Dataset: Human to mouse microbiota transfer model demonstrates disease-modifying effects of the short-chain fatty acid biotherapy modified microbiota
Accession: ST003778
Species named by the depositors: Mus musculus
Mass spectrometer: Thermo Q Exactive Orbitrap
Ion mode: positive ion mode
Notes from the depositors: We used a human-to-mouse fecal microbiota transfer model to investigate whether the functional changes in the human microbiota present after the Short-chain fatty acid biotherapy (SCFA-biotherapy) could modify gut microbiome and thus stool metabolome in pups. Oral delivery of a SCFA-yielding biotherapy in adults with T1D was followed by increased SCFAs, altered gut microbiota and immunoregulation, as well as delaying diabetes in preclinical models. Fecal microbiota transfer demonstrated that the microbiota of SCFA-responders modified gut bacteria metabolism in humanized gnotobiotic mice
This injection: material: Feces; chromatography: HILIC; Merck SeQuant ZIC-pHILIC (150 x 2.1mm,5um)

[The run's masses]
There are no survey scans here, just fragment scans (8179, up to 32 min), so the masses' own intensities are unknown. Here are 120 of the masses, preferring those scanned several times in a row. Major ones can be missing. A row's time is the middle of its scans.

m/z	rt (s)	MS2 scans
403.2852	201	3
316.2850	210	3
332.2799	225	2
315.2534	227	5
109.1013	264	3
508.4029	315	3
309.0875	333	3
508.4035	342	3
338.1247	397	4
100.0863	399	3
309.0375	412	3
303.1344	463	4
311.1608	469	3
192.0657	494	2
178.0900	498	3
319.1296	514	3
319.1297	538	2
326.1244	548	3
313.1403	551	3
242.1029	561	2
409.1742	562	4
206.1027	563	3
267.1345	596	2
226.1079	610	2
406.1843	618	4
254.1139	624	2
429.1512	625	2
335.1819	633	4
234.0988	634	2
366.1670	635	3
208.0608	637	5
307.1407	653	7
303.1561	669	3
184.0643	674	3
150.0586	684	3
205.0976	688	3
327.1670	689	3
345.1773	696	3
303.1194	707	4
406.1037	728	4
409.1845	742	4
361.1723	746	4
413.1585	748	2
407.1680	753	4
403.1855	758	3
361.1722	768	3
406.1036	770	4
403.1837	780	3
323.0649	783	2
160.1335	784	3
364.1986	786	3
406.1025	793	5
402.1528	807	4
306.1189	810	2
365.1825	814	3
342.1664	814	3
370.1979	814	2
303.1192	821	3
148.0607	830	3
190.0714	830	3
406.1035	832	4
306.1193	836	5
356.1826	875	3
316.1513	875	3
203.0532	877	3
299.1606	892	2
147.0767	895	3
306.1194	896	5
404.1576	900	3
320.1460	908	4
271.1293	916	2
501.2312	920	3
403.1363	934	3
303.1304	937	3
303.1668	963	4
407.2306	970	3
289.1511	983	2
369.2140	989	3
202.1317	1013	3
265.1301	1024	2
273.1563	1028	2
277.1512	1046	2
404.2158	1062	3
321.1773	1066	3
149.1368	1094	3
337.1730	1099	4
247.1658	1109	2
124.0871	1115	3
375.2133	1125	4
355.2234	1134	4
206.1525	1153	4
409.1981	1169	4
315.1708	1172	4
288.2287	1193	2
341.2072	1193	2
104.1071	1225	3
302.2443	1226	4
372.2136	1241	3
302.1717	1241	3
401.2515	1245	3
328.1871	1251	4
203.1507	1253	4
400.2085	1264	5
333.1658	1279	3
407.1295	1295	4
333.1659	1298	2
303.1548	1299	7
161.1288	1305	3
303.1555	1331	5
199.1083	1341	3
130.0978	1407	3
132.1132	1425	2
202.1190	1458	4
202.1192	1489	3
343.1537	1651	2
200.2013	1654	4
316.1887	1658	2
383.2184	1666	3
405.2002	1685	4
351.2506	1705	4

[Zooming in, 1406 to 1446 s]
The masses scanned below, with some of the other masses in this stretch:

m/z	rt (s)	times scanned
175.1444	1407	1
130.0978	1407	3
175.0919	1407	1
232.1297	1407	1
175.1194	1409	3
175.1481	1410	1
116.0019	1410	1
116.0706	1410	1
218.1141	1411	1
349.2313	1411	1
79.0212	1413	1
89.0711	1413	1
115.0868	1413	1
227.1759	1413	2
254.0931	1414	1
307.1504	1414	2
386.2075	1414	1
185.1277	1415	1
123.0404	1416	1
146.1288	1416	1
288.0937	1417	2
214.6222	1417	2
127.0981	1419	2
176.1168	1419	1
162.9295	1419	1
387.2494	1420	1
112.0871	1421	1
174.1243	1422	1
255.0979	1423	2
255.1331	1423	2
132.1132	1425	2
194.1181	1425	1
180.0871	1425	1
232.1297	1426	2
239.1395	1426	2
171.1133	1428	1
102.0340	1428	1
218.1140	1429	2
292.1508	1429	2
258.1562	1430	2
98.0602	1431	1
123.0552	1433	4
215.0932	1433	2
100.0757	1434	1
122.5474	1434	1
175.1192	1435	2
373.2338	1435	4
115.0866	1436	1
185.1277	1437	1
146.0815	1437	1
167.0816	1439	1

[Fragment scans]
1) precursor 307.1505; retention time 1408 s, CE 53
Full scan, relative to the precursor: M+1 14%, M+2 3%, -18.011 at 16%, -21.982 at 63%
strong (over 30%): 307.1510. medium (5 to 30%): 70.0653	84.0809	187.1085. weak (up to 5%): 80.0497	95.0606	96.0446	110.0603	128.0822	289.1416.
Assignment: Small ions: 128.0822 C5H10N3O+, 110.0603 C6H8NO+, 96.0446 C5H6NO+, 95.0606 C5H7N2+, 84.0809 C5H10N+, 80.0497 C5H6N+, 70.0653 C4H8N+.

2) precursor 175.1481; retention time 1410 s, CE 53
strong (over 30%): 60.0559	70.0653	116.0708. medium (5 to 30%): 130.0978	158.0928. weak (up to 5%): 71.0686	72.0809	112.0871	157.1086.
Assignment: Unassigned. The spectrum may be mixed.

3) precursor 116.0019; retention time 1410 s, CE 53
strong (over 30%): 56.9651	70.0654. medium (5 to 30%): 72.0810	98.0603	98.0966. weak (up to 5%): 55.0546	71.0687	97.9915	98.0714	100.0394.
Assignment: Likely calcium adduct ion: CaC2H6NO2+. Estimated probability 0.60. The spectrum may be mixed.

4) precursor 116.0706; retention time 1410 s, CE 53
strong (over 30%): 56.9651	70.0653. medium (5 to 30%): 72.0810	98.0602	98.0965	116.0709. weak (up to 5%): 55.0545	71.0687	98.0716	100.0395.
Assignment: Likely Proline, O=C(O)C1CCCN1 or a close isomer (C5H9NO2, [M+H]+). Estimated probability 0.79. Class: Carboxylic acids and derivatives. The spectrum may be mixed.
Annotated peaks:
  116.0709 = precursor
  98.0602 = C5H8NO+
  72.0810 = C4H10N+
  70.0653 = C4H8N+
Chance of each structure for C5H9NO2 [M+H]+:
  0.23 Proline, O=C(O)C1CCCN1
  0.77 other

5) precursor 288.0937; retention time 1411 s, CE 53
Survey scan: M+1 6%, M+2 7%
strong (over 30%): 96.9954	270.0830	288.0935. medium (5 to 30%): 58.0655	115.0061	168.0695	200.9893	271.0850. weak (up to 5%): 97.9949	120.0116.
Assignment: Best ion formula, uncertain: C9H22NO5S2+. Estimated probability 0.53.
Annotated peaks:
  288.0935 = precursor
  270.0830 = C9H20NO4S2+
  200.9893 = C4H9O5S2+
  168.0695 = C5H14NO3S+
  96.9954 = CH5O3S+
  58.0655 = C3H8N+

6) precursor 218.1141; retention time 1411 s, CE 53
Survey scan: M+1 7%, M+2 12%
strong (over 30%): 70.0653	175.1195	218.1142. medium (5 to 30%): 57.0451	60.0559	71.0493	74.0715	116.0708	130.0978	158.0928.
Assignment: Ion C8H16N3O4+, likely [M+H]+ of C8H15N3O4; structure open. Estimated probability 0.77.
Annotated peaks:
  218.1142 = precursor
  158.0928 = C6H12N3O2+
  130.0978 = C5H12N3O+
  116.0708 = C5H10NO2+
  71.0493 = C4H7O+
  70.0653 = C4H8N+
  57.0451 = C2H5N2+

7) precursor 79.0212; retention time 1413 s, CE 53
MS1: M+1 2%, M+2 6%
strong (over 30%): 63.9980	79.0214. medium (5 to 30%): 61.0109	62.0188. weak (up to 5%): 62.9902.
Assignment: [M+H]+ of C2H6OS: Dimethyl sulfoxide, C[S+](C)[O-]. Estimated probability 0.90.
Annotated peaks:
  79.0214 = precursor
  61.0109 = C2H5S+
Chance of each structure for C2H6OS [M+H]+:
  0.90 Dimethyl sulfoxide, C[S+](C)[O-]
  0.10 other

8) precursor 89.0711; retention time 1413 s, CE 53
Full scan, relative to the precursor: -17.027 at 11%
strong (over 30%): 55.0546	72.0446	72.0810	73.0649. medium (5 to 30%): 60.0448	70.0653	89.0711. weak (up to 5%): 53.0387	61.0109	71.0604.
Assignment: Ion C3H9N2O+, likely [M+H]+ of C3H8N2O; structure open. Much of the strong signal is not assigned to this ion.

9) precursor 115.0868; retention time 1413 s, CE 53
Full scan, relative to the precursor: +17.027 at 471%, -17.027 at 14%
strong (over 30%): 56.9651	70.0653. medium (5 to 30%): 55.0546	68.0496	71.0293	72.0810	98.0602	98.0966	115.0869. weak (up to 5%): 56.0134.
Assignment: Best ion formula, uncertain: C5H11N2O+. The call may need more than this one scan. Estimated probability 0.84.
Annotated peaks:
  115.0869 = precursor
  98.0602 = C5H8NO+
  72.0810 = C4H10N+
  70.0653 = C4H8N+
  68.0496 = C4H6N+
  55.0546 = C4H7+
Chance of each structure for C5H10N2O [M+H]+:
  0.31 pyrrolidine-1-carboxamide, NC(=O)N1CCCC1
  0.03 1,3-diazepan-2-one, O=C1NCCCCN1
  0.66 other

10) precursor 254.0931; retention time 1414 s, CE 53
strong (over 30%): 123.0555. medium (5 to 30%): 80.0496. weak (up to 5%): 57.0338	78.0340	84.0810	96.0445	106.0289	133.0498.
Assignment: Small ions: 80.0496 C5H6N+.

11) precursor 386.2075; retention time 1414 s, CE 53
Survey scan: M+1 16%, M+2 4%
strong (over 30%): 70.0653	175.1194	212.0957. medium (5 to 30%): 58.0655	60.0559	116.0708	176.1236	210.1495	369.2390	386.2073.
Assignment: Small ions: 116.0708 C5H10NO2+, 70.0653 C4H8N+, 58.0655 C3H8N+.

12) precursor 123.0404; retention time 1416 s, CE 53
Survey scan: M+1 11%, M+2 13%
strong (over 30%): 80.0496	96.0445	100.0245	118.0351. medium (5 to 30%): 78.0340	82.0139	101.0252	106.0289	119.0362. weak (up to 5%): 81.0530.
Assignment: No annotation.

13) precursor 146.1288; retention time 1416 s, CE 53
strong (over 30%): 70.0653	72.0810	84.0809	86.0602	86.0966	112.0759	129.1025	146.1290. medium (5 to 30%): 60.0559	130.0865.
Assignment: Tentatively 2-amino-N-(4-aminobutyl)acetamide, NCCCCNC(=O)CN or a related isomer (C6H15N3O, [M+H]+). Estimated probability 0.51. The spectrum may be mixed.
Annotated peaks:
  146.1290 = precursor
  129.1025 = C6H13N2O+
  86.0966 = C5H12N+
  86.0602 = C4H8NO+
  84.0809 = C5H10N+
  72.0810 = C4H10N+
  70.0653 = C4H8N+
Chance of each structure for C6H15N3O [M+H]+:
  0.39 2-amino-N-(4-aminobutyl)acetamide, NCCCCNC(=O)CN
  0.03 2-(4-aminobutylamino)acetamide, NCCCCNCC(N)=O
  0.58 other

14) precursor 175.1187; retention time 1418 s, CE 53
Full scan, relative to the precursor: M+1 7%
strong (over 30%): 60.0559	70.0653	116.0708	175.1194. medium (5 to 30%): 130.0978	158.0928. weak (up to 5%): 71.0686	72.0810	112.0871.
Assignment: [M+H]+, C6H14N4O2, N=C(N)NCCCC(N)C(=O)O, Arginine [level 2]. (Organic acids and derivatives > Carboxylic acids and derivatives).
Annotated peaks:
  175.1194 = precursor
  158.0928 = C6H12N3O2+
  130.0978 = C5H12N3O+
  116.0708 = C5H10NO2+
  112.0871 = C5H10N3+
  72.0810 = C4H10N+
  70.0653 = C4H8N+

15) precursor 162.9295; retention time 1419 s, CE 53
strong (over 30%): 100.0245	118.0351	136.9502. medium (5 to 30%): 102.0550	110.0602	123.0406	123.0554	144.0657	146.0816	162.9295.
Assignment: Unknown.

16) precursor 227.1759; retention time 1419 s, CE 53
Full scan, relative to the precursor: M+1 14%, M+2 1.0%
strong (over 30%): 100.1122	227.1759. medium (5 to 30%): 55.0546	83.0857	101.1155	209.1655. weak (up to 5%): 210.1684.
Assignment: Ion formula C12H23N2O2+; adduct and structure open. Estimated probability 1.00.
Annotated peaks:
  227.1759 = precursor
  209.1655 = C12H21N2O+
  100.1122 = C6H14N+
  83.0857 = C6H11+
  55.0546 = C4H7+

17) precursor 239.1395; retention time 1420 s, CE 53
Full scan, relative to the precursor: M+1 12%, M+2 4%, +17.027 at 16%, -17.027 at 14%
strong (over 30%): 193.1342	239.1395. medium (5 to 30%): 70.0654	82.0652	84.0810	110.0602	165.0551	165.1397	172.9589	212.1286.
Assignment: Ion formula C12H19N2O3+; adduct and structure open. Estimated probability 0.98.
Annotated peaks:
  239.1395 = precursor
  212.1286 = C11H18NO3+
  193.1342 = C11H17N2O+
  165.1397 = C10H17N2+
  165.0551 = C9H9O3+
  110.0602 = C6H8NO+
  84.0810 = C5H10N+
  82.0652 = C5H8N+
  70.0654 = C4H8N+

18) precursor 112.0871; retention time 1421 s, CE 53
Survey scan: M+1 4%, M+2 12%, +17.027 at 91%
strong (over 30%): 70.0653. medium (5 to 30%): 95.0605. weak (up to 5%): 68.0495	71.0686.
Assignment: Ion formula C5H10N3+; adduct and structure open. Estimated probability 1.00.
Annotated peaks:
  95.0605 = C5H7N2+
  70.0653 = C4H8N+

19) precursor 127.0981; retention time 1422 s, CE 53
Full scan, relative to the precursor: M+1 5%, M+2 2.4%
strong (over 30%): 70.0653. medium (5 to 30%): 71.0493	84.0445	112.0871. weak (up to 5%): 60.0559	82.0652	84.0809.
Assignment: Ion formula C5H11N4+; adduct and structure open. Estimated probability 1.00.
Annotated peaks:
  70.0653 = C4H8N+
Chance of each structure:
  0.10 4-guanidinobutanamide, NC(=O)CCCN=C(N)N as [M+H-H2O]+
  0.04 2-amino-5-(2-aminohydrazinyl)pentanoic acid, NNNCCCC(N)C(=O)O as [M+H-2H2O]+
  0.86 other

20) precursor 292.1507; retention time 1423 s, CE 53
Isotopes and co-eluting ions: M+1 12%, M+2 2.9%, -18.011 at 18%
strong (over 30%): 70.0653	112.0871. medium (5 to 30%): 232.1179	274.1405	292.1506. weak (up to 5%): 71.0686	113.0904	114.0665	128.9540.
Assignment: C11H22N3O6+ fits the precursor's mass; [M+H]+ of C11H21N3O6. Structure not assigned.
Annotated peaks:
  292.1506 = precursor
  274.1405 = C11H20N3O5+
  232.1179 = C10H18NO5+
  112.0871 = C5H10N3+
  70.0653 = C4H8N+

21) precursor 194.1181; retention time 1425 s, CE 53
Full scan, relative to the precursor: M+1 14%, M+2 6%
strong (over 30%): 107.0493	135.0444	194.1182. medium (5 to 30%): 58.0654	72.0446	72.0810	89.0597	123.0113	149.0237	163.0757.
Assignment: Ion C11H16NO2+, likely [M+H]+ of C11H15NO2; structure open. Estimated probability 0.85.
Annotated peaks:
  194.1182 = precursor
  163.0757 = C10H11O2+
  135.0444 = C8H7O2+
  107.0493 = C7H7O+
  72.0810 = C4H10N+
  72.0446 = C3H6NO+
  58.0654 = C3H8N+
Chance of each structure for C11H15NO2 [M+H]+:
  0.14 3,4-Methylenedioxy-N-methylamphetamine (MDMA), CNC(C)Cc1ccc2c(c1)OCO2
  0.86 other

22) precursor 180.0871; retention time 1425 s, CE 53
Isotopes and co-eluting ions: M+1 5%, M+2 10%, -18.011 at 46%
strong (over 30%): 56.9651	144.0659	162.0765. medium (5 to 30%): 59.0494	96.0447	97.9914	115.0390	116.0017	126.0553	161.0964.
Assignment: Ion C6H14NO5+, likely [M+H]+ of C6H13NO5; structure open. Estimated probability 0.98.
Annotated peaks:
  162.0765 = C6H12NO4+
  144.0659 = C6H10NO3+
  126.0553 = C6H8NO2+
  115.0390 = C5H7O3+
  96.0447 = C5H6NO+
  59.0494 = C3H7O+

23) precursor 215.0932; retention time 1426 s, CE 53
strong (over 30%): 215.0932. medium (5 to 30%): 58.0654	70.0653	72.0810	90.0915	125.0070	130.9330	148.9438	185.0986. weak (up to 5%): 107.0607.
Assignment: Small ions: 107.0607 C6H7N2+, 72.0810 C4H10N+, 70.0653 C4H8N+, 58.0654 C3H8N+. The spectrum may be mixed.

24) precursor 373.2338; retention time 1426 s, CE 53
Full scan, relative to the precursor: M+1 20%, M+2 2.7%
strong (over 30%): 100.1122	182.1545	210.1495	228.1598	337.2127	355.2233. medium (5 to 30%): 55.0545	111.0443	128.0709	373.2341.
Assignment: Ion C18H33N2O6+, likely [M+H]+ of C18H32N2O6; structure open. Estimated probability 0.98.
Annotated peaks:
  373.2341 = precursor
  355.2233 = C18H31N2O5+
  337.2127 = C18H29N2O4+
  228.1598 = C12H22NO3+
  210.1495 = C12H20NO2+
  182.1545 = C11H20NO+
  128.0709 = C6H10NO2+
  111.0443 = C6H7O2+
  100.1122 = C6H14N+
  55.0545 = C4H7+
Chance of each structure for C18H32N2O6 [M+H]+:
  0.62 O=C(O)CCCCC(=O)NCCCCCCNC(=O)CCCCC(=O)O
  0.38 other

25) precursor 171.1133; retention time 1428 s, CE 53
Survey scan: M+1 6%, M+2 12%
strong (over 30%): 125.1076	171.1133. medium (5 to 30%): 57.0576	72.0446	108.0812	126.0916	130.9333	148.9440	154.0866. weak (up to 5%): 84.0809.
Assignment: Ion formula C8H15N2O2+; adduct and structure open. Estimated probability 0.99. Class: Carboxylic acids and derivatives.
Annotated peaks:
  171.1133 = precursor
  154.0866 = C8H12NO2+
  126.0916 = C7H12NO+
  125.1076 = C7H13N2+
  108.0812 = C7H10N+
  84.0809 = C5H10N+
  72.0446 = C3H6NO+

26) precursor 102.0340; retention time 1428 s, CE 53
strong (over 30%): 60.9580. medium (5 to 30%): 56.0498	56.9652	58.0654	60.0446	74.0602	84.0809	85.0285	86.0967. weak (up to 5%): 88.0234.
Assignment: Not annotated. The spectrum may be mixed.

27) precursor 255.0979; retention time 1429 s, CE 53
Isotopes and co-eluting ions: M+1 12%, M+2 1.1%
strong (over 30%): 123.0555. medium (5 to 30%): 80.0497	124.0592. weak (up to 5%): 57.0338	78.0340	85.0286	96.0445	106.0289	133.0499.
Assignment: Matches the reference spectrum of Nicotinamide riboside. Formula C11H15N2O5, ion [M]+, structure NC(=O)c1ccc[n+](C2OC(CO)C(O)C2O)c1. Compound class: Organic oxygen compounds / Organooxygen compounds.
Annotated peaks:
  123.0555 = C6H7N2O+
  106.0289 = C6H4NO+
  96.0445 = C5H6NO+
  85.0286 = C4H5O2+
  80.0497 = C5H6N+
  78.0340 = C5H4N+
  57.0338 = C3H5O+

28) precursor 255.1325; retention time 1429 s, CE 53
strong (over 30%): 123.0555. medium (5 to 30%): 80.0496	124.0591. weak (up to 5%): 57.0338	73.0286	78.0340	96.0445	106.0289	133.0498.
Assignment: Small ions: 123.0555 C6H7N2O+, 80.0496 C5H6N+. The spectrum may be mixed.

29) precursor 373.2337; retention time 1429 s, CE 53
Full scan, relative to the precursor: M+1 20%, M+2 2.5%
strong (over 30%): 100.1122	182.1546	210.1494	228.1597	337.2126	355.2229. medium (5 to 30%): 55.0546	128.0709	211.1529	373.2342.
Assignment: Ion C18H33N2O6+, likely [M+H]+ of C18H32N2O6; structure open. Estimated probability 0.98.
Annotated peaks:
  373.2342 = precursor
  355.2229 = C18H31N2O5+
  337.2126 = C18H29N2O4+
  228.1597 = C12H22NO3+
  210.1494 = C12H20NO2+
  182.1546 = C11H20NO+
  128.0709 = C6H10NO2+
  100.1122 = C6H14N+
  55.0546 = C4H7+
Chance of each structure for C18H32N2O6 [M+H]+:
  0.62 O=C(O)CCCCC(=O)NCCCCCCNC(=O)CCCCC(=O)O
  0.38 other

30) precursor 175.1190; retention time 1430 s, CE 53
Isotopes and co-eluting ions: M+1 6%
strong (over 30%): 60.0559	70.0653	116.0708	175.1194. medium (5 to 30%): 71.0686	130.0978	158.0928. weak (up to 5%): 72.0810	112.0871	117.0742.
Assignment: C6H14N4O2, seen as [M+H]+. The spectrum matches Arginine, N=C(N)NCCCC(N)C(=O)O (MSI level 2). Regioisomers cannot be ruled out by MS2. Belongs to Carboxylic acids and derivatives.
Annotated peaks:
  175.1194 = precursor
  158.0928 = C6H12N3O2+
  130.0978 = C5H12N3O+
  116.0708 = C5H10NO2+
  112.0871 = C5H10N3+
  72.0810 = C4H10N+
  70.0653 = C4H8N+

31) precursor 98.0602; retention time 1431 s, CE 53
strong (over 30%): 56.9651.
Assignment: Ion formula C5H8NO+; adduct and structure open. May be an in-source fragment. Much of the strong signal is not assigned to this ion. The spectrum may be mixed.

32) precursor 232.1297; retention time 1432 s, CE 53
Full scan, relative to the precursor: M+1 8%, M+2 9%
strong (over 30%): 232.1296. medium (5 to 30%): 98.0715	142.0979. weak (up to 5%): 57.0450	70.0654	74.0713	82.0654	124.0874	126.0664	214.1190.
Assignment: Ion C9H18N3O4+, likely [M+H]+ of C9H17N3O4; structure open. Estimated probability 0.95.
Annotated peaks:
  232.1296 = precursor
  214.1190 = C9H16N3O3+
  142.0979 = C6H12N3O+
  126.0664 = C5H8N3O+
  124.0874 = C6H10N3+
  98.0715 = C4H8N3+
  82.0654 = C5H8N+
  70.0654 = C4H8N+
  57.0450 = C2H5N2+

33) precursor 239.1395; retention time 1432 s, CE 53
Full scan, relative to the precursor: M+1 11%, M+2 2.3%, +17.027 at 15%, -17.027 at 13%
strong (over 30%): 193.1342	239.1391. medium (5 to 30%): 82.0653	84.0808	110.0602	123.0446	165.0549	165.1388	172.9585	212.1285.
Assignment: Ion formula C12H19N2O3+; adduct and structure open. Estimated probability 0.98.
Annotated peaks:
  239.1391 = precursor
  212.1285 = C11H18NO3+
  193.1342 = C11H17N2O+
  165.1388 = C10H17N2+
  165.0549 = C9H9O3+
  123.0446 = C7H7O2+
  110.0602 = C6H8NO+
  84.0808 = C5H10N+
  82.0653 = C5H8N+

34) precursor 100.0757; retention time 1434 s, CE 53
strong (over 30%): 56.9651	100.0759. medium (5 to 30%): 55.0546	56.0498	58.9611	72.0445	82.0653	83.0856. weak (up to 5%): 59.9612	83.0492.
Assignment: Ion formula C5H10NO+; adduct and structure open. The spectrum may be mixed.

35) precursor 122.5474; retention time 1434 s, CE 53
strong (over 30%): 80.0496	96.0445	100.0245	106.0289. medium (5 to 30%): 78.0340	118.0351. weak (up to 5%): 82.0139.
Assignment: No confident match or formula. The spectrum may be mixed.

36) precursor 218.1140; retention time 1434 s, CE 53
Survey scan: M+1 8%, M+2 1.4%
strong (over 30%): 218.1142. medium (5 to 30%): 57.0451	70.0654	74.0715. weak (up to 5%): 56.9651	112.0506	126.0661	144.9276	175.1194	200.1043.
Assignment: Best ion formula, uncertain: C8H16N3O4+. Estimated probability 0.78.
Annotated peaks:
  218.1142 = precursor
  126.0661 = C5H8N3O+
  112.0506 = C4H6N3O+
  70.0654 = C4H8N+
  57.0451 = C2H5N2+

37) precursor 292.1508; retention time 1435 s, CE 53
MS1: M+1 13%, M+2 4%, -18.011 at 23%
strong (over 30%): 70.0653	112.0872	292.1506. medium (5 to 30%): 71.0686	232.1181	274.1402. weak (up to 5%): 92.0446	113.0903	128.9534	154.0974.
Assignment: Formula C11H21N3O6 ([M+H]+), rings plus double bonds: 3. No structure assigned.
Annotated peaks:
  292.1506 = precursor
  274.1402 = C11H20N3O5+
  232.1181 = C10H18NO5+
  112.0872 = C5H10N3+
  70.0653 = C4H8N+

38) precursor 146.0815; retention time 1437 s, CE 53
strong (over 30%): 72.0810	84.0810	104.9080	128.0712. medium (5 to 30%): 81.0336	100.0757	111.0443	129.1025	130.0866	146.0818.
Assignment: Best ion formula, uncertain: C6H12NO3+. Estimated probability 0.81. The spectrum may be mixed.
Annotated peaks:
  146.0818 = precursor
  128.0712 = C6H10NO2+
  111.0443 = C6H7O2+
  100.0757 = C5H10NO+
  84.0810 = C5H10N+
  81.0336 = C5H5O+
  72.0810 = C4H10N+

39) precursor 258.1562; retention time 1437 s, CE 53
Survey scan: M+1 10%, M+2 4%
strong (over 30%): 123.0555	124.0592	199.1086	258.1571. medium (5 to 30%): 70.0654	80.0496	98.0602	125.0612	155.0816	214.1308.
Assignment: Formula candidates: C10H20N5O3+, score 0.84. Top candidate: [M+H]+ of C10H19N5O3. If C10H20N5O3+: peaks explained: 214.1308 C8H16N5O2+, 199.1086 C9H15N2O3+, 155.0816 C7H11N2O2+, 123.0555 C6H7N2O+, 98.0602 C5H8NO+, 80.0496 C5H6N+, 70.0654 C4H8N+.

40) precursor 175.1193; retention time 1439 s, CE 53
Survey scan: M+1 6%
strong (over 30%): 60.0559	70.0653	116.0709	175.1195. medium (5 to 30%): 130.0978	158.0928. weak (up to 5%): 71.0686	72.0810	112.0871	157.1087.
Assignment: [M+H]+, C6H14N4O2, N=C(N)NCCCC(N)C(=O)O, Arginine [level 2] Stereochemistry is not determined. Compound class: Organic acids and derivatives / Carboxylic acids and derivatives.
Annotated peaks:
  175.1195 = precursor
  158.0928 = C6H12N3O2+
  130.0978 = C5H12N3O+
  116.0709 = C5H10NO2+
  112.0871 = C5H10N3+
  72.0810 = C4H10N+
  70.0653 = C4H8N+

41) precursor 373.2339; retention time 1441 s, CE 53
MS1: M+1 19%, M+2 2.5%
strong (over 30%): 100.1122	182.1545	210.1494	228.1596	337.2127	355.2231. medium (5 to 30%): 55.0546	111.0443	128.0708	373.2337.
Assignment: Ion C18H33N2O6+, likely [M+H]+ of C18H32N2O6; structure open. Estimated probability 0.98.
Annotated peaks:
  373.2337 = precursor
  355.2231 = C18H31N2O5+
  337.2127 = C18H29N2O4+
  228.1596 = C12H22NO3+
  210.1494 = C12H20NO2+
  182.1545 = C11H20NO+
  128.0708 = C6H10NO2+
  111.0443 = C6H7O2+
  100.1122 = C6H14N+
  55.0546 = C4H7+
Chance of each structure for C18H32N2O6 [M+H]+:
  0.62 O=C(O)CCCCC(=O)NCCCCCCNC(=O)CCCCC(=O)O
  0.38 other

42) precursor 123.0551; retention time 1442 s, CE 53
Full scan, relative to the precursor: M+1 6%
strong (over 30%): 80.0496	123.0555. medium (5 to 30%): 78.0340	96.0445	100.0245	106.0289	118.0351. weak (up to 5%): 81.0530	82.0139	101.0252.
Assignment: Tentatively Nicotinamide, NC(=O)c1cccnc1 or a related isomer (C6H6N2O, [M+H]+). Estimated probability 0.61. Class: Pyridines and derivatives.
Annotated peaks:
  123.0555 = precursor
  106.0289 = C6H4NO+
  96.0445 = C5H6NO+
  80.0496 = C5H6N+
  78.0340 = C5H4N+
Chance of each structure for C6H6N2O [M+H]+:
  0.44 Nicotinamide, NC(=O)c1cccnc1
  0.04 Isonicotinamide, NC(=O)c1ccncc1
  0.52 other

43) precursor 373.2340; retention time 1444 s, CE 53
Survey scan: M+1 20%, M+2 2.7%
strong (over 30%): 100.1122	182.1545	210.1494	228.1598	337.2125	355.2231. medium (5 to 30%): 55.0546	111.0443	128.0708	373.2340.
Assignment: Ion C18H33N2O6+, likely [M+H]+ of C18H32N2O6; structure open. Estimated probability 0.98.
Annotated peaks:
  373.2340 = precursor
  355.2231 = C18H31N2O5+
  337.2125 = C18H29N2O4+
  228.1598 = C12H22NO3+
  210.1494 = C12H20NO2+
  182.1545 = C11H20NO+
  128.0708 = C6H10NO2+
  111.0443 = C6H7O2+
  100.1122 = C6H14N+
  55.0546 = C4H7+
Chance of each structure for C18H32N2O6 [M+H]+:
  0.62 O=C(O)CCCCC(=O)NCCCCCCNC(=O)CCCCC(=O)O
  0.38 other

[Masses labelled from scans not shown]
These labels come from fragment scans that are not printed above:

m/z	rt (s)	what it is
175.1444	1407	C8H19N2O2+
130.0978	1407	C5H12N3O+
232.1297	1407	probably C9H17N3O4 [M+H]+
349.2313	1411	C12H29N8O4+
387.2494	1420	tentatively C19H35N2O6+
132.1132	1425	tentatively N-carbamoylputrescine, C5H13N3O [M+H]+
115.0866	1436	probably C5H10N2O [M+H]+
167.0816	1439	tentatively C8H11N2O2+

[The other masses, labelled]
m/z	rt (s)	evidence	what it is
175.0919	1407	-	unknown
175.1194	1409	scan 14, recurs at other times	putatively Arginine, C6H14N4O2 [M+H]+ (perhaps background, or a peak's tail)
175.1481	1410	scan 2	unknown
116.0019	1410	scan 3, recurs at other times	probably a calcium adduct ion (perhaps background, or a peak's tail)
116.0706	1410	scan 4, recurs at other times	likely Proline or an isomer, C5H9NO2 [M+H]+ (the spectrum may be mixed) (perhaps background, or a peak's tail)
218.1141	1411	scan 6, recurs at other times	probably C8H15N3O4 [M+H]+ (perhaps background, or a peak's tail)
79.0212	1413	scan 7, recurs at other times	Dimethyl sulfoxide, C2H6OS [M+H]+, usually a lab contaminant (perhaps background, or a peak's tail)
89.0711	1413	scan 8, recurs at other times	probably C3H8N2O [M+H]+ (the spectrum may be mixed) (perhaps background, or a peak's tail)
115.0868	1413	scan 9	tentatively C5H11N2O+
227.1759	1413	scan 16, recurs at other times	C12H23N2O2+ (perhaps background, or a peak's tail)
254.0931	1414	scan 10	unknown
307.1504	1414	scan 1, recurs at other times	unknown (perhaps background, or a peak's tail)
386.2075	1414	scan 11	unknown
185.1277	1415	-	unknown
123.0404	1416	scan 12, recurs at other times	unknown (perhaps background, or a peak's tail)
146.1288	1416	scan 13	tentatively 2-amino-N-(4-aminobutyl)acetamide or an isomer, C6H15N3O [M+H]+ (the spectrum may be mixed)
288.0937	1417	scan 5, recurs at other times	tentatively C9H22NO5S2+ (perhaps background, or a peak's tail)
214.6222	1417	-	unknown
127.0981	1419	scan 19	C5H11N4+
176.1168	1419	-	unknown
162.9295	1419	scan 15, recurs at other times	unknown (perhaps background, or a peak's tail)
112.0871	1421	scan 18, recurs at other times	C5H10N3+ (perhaps background, or a peak's tail)
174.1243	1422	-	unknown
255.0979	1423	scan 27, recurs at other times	putatively Nicotinamide riboside, C11H15N2O5 [M]+ (perhaps background, or a peak's tail)
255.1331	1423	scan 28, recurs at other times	unknown (perhaps background, or a peak's tail)
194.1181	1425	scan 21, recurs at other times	probably C11H15NO2 [M+H]+ (perhaps background, or a peak's tail)
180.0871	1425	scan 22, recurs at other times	probably C6H13NO5 [M+H]+ (perhaps background, or a peak's tail)
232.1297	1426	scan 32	probably C9H17N3O4 [M+H]+
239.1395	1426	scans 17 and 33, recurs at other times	C12H19N2O3+ (perhaps background, or a peak's tail)
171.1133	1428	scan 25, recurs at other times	C8H15N2O2+ (perhaps background, or a peak's tail)
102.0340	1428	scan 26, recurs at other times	unknown (perhaps background, or a peak's tail)
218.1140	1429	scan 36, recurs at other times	tentatively C8H16N3O4+ (perhaps background, or a peak's tail)
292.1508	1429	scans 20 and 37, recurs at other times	probably C11H21N3O6 [M+H]+ (perhaps background, or a peak's tail)
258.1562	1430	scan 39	unknown
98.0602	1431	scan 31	probably C5H8NO+ (the spectrum may be mixed)
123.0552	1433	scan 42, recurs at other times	tentatively Nicotinamide or an isomer, C6H6N2O [M+H]+ (perhaps background, or a peak's tail)
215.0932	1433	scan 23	unknown
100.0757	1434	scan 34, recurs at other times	probably C5H10NO+ (the spectrum may be mixed) (perhaps background, or a peak's tail)
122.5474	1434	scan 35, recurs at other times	unknown (perhaps background, or a peak's tail)
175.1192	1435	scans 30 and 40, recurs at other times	putatively Arginine, C6H14N4O2 [M+H]+ (perhaps background, or a peak's tail)
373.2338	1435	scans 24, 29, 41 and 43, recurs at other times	probably C18H32N2O6 [M+H]+ (perhaps background, or a peak's tail)
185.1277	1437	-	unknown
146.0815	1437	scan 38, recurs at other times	tentatively C6H12NO3+ (the spectrum may be mixed) (perhaps background, or a peak's tail)